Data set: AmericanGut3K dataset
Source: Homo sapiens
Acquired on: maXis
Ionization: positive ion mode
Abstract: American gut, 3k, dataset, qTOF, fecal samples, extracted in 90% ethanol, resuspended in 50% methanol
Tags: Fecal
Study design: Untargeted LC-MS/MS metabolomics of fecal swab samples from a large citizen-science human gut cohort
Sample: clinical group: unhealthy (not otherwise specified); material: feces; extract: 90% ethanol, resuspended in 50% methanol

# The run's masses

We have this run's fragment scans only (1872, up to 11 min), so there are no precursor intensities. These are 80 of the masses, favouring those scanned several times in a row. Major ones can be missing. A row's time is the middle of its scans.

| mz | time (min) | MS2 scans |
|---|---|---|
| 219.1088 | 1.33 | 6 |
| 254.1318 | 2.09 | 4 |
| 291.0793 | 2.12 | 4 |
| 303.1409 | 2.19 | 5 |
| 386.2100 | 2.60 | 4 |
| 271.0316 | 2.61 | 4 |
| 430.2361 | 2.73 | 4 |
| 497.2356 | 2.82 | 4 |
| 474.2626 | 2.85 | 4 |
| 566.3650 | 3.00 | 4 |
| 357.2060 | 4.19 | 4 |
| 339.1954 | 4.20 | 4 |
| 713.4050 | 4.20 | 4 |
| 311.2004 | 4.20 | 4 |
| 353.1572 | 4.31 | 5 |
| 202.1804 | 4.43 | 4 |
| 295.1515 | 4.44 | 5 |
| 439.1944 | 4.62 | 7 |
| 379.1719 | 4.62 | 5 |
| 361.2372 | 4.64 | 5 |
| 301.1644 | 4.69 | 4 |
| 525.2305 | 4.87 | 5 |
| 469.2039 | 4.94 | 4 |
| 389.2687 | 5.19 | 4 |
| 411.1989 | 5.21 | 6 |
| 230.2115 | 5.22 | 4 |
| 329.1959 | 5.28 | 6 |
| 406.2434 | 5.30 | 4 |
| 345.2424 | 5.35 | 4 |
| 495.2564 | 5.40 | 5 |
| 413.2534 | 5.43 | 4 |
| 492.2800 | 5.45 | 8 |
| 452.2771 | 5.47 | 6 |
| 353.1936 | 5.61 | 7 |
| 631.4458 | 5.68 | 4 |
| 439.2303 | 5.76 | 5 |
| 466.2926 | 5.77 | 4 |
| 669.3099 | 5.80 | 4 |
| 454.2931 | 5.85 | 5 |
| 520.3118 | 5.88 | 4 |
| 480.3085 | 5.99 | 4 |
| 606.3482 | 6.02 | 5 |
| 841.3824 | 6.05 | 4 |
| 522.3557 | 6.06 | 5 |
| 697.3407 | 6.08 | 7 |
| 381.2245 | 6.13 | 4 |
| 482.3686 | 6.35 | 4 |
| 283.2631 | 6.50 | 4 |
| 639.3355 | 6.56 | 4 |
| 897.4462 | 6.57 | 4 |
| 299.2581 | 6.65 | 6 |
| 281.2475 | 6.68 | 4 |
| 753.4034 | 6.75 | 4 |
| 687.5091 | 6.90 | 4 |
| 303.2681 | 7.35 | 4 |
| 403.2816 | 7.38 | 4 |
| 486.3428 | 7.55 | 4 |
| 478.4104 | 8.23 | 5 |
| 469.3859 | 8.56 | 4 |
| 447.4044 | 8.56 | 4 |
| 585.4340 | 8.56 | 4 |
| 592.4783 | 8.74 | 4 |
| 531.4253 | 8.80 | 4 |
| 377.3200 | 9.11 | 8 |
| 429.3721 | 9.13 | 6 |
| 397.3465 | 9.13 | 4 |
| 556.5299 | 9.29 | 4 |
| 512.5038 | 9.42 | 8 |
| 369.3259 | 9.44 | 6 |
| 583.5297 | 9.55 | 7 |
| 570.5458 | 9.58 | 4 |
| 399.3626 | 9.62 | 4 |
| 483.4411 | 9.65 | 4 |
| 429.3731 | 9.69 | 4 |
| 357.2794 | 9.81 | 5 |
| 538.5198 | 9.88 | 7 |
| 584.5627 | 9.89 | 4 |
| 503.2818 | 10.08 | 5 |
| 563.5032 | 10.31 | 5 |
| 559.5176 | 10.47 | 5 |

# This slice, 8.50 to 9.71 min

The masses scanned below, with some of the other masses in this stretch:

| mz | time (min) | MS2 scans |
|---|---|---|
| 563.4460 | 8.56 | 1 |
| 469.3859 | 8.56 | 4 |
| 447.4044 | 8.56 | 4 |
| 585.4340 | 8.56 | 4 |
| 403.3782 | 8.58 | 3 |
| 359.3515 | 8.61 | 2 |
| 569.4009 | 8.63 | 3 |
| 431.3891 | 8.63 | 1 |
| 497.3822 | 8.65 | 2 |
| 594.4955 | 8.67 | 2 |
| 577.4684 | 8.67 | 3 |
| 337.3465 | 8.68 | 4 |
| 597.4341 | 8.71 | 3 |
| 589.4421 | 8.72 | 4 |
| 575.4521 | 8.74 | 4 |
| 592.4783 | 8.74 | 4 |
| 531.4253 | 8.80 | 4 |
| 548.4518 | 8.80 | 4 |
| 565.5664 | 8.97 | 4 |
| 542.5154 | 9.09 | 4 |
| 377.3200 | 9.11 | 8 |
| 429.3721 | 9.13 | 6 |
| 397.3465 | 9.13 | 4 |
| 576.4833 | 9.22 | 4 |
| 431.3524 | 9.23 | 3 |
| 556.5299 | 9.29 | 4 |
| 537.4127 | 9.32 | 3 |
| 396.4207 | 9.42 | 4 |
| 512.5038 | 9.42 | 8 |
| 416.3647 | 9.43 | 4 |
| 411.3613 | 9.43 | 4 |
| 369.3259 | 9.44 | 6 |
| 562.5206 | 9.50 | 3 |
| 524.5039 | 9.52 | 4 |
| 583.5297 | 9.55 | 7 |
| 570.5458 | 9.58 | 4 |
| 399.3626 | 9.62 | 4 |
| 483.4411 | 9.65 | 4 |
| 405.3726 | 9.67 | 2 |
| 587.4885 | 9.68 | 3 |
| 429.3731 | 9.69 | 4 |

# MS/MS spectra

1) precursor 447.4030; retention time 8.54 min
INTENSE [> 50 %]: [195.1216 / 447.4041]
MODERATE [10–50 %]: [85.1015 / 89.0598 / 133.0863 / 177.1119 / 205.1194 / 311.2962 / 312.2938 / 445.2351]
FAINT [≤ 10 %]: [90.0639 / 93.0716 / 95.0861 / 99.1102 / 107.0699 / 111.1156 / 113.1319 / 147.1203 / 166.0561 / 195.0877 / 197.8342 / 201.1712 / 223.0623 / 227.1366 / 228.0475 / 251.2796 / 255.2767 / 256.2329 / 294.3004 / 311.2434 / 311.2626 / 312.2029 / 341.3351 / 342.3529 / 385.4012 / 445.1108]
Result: Likely formula C26H54O5 ([M+H]+, ion C26H55O5+). A better scan would help confirm this.
Assigned peaks: 85.1015 = C6H13+ | 95.0861 = C7H11+ | 107.0699 = C4H11O3+ | 111.1156 = C8H15+ | 113.1319 = C8H17+ | 195.1216 = C8H19O5+ | 385.4012 = C25H53O2+ (CH2O3 lost) | 447.4041 = precursor
Chance of each structure for C26H54O5 [M+H]+: 2-[2-[2-(2-octadecoxyethoxy)ethoxy]ethoxy]ethanol, CCCCCCCCCCCCCCCCCCOCCOCCOCCOCCO 24% | 1-[2-[2-[2-(2-octoxyethoxy)ethoxy]ethoxy]ethoxy]decane, CCCCCCCCCCOCCOCCOCCOCCOCCCCCCCC 3% | not listed 73%

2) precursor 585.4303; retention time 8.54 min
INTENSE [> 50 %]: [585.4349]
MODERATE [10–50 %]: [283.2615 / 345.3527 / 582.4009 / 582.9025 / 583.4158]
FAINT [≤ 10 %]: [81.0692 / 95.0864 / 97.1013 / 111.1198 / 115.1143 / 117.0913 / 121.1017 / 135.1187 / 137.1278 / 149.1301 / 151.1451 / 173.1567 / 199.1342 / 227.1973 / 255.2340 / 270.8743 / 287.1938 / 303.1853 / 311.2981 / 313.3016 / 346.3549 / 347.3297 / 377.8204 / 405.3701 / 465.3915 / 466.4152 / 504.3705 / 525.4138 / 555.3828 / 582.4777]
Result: Fragments with one fitting formula: 121.1017 C9H13+, 117.0913 C6H13O2+, 97.1013 C7H13+, 81.0692 C6H9+. No formula scored well. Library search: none.

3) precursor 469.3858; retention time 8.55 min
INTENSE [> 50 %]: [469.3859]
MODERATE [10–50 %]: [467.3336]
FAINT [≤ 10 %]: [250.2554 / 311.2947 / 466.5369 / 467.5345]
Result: Elutes with scan 1, and together they fit one molecule, C26H54O5, as [M+H]+ there and [M+Na]+ here. That would make the ion C26H54NaO5+.

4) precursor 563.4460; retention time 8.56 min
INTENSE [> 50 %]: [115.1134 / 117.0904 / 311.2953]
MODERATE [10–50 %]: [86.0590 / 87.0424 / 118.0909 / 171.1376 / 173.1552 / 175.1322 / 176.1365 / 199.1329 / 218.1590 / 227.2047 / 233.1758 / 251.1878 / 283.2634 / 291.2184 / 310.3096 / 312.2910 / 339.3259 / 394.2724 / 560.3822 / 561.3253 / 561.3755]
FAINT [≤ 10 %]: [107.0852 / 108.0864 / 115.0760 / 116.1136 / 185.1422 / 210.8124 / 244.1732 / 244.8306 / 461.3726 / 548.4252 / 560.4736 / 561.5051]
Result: Fragments with one fitting formula: 115.0760 C6H11O2+, 107.0852 C8H11+, 86.0590 C4H8NO+. No formula scored well. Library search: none.

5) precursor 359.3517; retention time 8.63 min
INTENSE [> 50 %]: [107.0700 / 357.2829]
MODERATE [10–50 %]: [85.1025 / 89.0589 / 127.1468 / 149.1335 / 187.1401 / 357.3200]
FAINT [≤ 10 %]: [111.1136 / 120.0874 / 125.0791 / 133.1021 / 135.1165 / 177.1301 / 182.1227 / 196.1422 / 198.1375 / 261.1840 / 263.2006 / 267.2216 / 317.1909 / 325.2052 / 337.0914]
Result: Tentative composition C22H47O3+.

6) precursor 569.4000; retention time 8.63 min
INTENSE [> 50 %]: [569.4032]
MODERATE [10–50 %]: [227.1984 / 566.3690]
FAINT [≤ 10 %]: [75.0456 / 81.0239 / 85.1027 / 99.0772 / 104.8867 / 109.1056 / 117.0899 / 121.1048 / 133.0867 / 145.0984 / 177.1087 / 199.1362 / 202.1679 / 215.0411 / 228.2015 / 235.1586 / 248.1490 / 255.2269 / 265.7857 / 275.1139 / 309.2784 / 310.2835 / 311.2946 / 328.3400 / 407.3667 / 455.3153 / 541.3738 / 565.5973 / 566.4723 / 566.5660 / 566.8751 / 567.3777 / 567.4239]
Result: Tentative composition C30H58NaO8+. A better scan would help confirm this.

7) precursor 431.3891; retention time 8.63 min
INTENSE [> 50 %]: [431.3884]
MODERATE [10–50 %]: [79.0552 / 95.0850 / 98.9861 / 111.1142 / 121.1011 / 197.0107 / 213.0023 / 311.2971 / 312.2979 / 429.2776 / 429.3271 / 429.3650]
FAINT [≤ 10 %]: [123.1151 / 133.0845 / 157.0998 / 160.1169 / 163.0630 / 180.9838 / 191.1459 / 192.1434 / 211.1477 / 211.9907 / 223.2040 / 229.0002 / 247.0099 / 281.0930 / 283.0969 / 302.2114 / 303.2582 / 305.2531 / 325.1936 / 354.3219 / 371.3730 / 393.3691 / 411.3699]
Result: Tentative composition C29H51O2+.

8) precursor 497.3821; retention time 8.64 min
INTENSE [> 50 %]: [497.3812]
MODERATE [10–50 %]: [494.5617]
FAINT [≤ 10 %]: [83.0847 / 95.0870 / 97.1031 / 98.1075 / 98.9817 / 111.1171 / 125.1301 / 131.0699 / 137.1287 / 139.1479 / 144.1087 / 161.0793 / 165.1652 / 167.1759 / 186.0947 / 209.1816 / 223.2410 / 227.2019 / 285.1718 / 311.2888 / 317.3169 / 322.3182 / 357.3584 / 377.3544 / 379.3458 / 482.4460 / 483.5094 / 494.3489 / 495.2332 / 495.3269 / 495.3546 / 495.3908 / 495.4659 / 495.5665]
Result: Mass differences fit C6H12O6 to 317.3169. Fragments with one fitting formula: 139.1479 C10H19+, 111.1171 C8H15+, 83.0847 C6H11+. No formula scored well. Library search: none.

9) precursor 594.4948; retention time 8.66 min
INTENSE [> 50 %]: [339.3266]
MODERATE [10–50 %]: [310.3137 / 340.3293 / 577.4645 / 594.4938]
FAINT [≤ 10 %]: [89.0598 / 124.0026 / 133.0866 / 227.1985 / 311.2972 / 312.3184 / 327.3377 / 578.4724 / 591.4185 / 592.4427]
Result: Likely formula C32H64O8 ([M+NH4]+, ion C32H68NO8+). Much of the strong signal is not assigned to this ion.

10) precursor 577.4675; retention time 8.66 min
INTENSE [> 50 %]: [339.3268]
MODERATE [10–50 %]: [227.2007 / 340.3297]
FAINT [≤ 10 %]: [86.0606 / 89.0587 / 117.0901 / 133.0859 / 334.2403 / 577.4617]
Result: Appears at about the same time as scan 9, and the two masses fit one molecule, C32H64O8, as [M+NH4]+ there and [M+H]+ here. So this ion is probably C32H65O8+.
Assigned peaks: 117.0901 = C6H13O2+ | 227.2007 = C14H27O2+ | 339.3268 = C22H43O2+ | 577.4617 = precursor
Chance of each structure for C32H64O8 [M+H]+: CCCCCCCCCCCCCCCCCCCC(=O)OCCOCCOCCOCCOCCOCCO (in silico) 21% | not listed 79%

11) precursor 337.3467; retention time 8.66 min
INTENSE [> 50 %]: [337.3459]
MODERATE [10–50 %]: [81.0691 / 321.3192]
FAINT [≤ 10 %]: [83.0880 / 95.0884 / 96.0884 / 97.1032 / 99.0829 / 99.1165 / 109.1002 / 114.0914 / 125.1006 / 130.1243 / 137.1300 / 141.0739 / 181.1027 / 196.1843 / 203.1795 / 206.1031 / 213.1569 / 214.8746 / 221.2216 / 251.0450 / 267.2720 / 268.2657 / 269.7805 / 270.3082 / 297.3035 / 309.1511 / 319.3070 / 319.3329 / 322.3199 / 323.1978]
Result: Tentative composition C23H45O+.

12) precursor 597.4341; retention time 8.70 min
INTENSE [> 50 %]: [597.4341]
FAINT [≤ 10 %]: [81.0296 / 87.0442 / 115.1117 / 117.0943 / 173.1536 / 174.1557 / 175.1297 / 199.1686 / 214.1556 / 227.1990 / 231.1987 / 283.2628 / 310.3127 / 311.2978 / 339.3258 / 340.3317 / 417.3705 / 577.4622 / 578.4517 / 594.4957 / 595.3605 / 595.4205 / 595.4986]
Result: Tentative composition C32H62NaO8+. This ion alone may not settle the call.
Assigned peaks: 87.0442 = C4H7O2+ | 115.1117 = C7H15O+ | 173.1536 = C10H21O2+ | 199.1686 = C12H23O2+ | 227.1990 = C14H27O2+ | 283.2628 = C18H35O2+ | 339.3258 = C22H43O2+ | 417.3705 = C26H50NaO2+ | 597.4341 = precursor

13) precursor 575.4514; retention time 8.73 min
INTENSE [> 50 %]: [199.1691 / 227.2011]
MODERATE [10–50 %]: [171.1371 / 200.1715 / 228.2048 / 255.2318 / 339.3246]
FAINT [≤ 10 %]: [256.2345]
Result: Likely CCCCCCCCCCCC(=O)OCCOCCOCCOCCOCCOC(=O)CCCCCCCCC or a close isomer (C32H62O8, [M+H]+).
Assigned peaks: 171.1371 = C10H19O2+ | 199.1691 = C12H23O2+ | 227.2011 = C14H27O2+ | 255.2318 = C16H31O2+ | 339.3246 = C22H43O2+

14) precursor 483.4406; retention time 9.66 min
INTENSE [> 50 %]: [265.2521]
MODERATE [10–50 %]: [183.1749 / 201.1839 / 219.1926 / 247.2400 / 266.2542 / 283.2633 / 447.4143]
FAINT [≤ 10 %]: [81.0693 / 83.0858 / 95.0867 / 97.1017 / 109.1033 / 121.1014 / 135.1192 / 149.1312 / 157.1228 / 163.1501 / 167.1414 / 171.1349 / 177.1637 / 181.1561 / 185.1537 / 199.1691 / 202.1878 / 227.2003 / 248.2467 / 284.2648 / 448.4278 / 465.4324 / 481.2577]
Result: Tentatively 12-dodecanoyloxyoctadecanoic acid, CCCCCCCCCCCC(=O)OC(CCCCCC)CCCCCCCCCCC(=O)O or a related isomer (C30H58O4, [M+H]+).
Assigned peaks: 83.0858 = C6H11+ | 97.1017 = C7H13+ | 121.1014 = C9H13+ | 149.1312 = C11H17+ | 157.1228 = C9H17O2+ | 183.1749 = C12H23O+ | 185.1537 = C11H21O2+ | 199.1691 = C12H23O2+ | 201.1839 = C12H25O2+ | 247.2400 = C18H31+ | 265.2521 = C18H33O+ | 283.2633 = C18H35O2+
Chance of each structure for C30H58O4 [M+H]+: FAHFA 30:0, CCCCCCCCCCCC(=O)OC(CCCCCCCCC)CCCCCCCC(=O)O 10% | 12-dodecanoyloxyoctadecanoic acid, CCCCCCCCCCCC(=O)OC(CCCCCC)CCCCCCCCCCC(=O)O 10% | 10-dodecanoyloxyoctadecanoic acid, CCCCCCCCCCCC(=O)OC(CCCCCCCC)CCCCCCCCC(=O)O 4% | not listed 76%

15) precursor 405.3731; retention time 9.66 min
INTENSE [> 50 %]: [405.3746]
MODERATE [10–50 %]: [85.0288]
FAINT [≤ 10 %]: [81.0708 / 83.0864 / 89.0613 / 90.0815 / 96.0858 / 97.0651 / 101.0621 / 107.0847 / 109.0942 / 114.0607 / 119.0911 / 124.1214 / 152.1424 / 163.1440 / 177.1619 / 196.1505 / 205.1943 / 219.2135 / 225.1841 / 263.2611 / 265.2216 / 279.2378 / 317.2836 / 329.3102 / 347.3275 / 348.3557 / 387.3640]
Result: Tentative composition C27H49O2+.

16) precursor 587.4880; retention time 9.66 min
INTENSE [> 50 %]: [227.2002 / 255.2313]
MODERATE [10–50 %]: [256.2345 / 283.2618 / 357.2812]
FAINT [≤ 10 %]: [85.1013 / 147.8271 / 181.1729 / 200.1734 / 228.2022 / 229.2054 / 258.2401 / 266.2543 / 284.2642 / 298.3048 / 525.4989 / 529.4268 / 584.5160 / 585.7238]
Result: Tentative composition C34H67O7+. A better scan would help confirm this.
Assigned peaks: 85.1013 = C6H13+ | 227.2002 = C14H27O2+ | 255.2313 = C16H31O2+ | 283.2618 = C18H35O2+

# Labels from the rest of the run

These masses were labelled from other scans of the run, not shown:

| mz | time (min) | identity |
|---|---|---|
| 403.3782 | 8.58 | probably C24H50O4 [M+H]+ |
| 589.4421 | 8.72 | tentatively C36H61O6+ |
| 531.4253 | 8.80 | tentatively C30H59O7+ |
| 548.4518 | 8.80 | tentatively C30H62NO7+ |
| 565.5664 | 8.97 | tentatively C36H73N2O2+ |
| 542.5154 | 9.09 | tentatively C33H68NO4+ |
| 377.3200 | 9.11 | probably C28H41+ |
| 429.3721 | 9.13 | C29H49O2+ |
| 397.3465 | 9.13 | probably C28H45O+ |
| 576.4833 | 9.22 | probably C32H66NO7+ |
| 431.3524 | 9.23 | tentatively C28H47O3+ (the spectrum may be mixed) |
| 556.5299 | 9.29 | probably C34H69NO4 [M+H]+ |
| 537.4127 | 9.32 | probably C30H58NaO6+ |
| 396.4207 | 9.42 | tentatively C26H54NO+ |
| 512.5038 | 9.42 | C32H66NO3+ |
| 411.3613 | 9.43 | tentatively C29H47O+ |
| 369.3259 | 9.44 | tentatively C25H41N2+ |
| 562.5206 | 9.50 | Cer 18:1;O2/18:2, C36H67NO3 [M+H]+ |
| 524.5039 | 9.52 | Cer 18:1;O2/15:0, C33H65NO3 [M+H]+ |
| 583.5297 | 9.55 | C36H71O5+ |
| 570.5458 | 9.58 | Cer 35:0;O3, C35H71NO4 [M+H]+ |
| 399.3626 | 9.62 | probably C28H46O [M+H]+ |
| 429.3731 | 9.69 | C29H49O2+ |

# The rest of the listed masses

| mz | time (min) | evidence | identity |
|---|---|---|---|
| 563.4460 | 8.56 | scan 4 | unlabelled |
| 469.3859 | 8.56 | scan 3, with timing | probably [M+Na]+ of the molecule that gives 447.4044 (C26H54O5) |
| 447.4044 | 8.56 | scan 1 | probably C26H54O5 [M+H]+ |
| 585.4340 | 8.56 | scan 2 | unlabelled |
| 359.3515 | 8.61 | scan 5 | tentatively C22H47O3+ |
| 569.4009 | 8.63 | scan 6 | tentatively C30H58NaO8+ |
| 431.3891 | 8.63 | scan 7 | tentatively C29H51O2+ |
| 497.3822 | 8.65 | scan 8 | unlabelled |
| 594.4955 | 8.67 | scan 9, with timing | probably [M+NH4]+ of the molecule that gives 577.4684 (C32H64O8) |
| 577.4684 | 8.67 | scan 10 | probably C32H64O8 [M+H]+ |
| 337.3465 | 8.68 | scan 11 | tentatively C23H45O+ |
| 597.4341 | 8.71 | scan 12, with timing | probably [M+Na]+ of the molecule that gives 575.4521 (C32H62O8), usually a lab contaminant |
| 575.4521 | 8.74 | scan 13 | likely CCCCCCCCCCCC(=O)OCCOCCOCCOCCOCCOC(=O)CCCCCCCCC or an isomer, C32H62O8 [M+H]+, usually a lab contaminant |
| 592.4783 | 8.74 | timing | probably [M+NH4]+ of the molecule that gives 575.4521 (C32H62O8), usually a lab contaminant |
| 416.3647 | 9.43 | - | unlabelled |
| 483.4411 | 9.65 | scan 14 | tentatively 12-dodecanoyloxyoctadecanoic acid or an isomer, C30H58O4 [M+H]+ |
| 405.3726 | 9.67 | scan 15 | tentatively C27H49O2+ |
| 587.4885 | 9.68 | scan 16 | tentatively C34H67O7+ |

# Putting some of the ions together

- At 8.56 min, 2 masses probably come from one molecule, C26H54O5: 447.4044 [M+H]+ and 469.3859 [M+Na]+.
- At 8.67 min, 2 masses probably come from one molecule, C32H64O8: 577.4684 [M+H]+ and 594.4955 [M+NH4]+.
- At 8.74 min, 3 masses probably come from one molecule, likely CCCCCCCCCCCC(=O)OCCOCCOCCOCCOCCOC(=O)CCCCCCCCC or an isomer (C32H62O8), usually a lab contaminant: 575.4521 [M+H]+, 597.4341 [M+Na]+ and 592.4783 [M+NH4]+.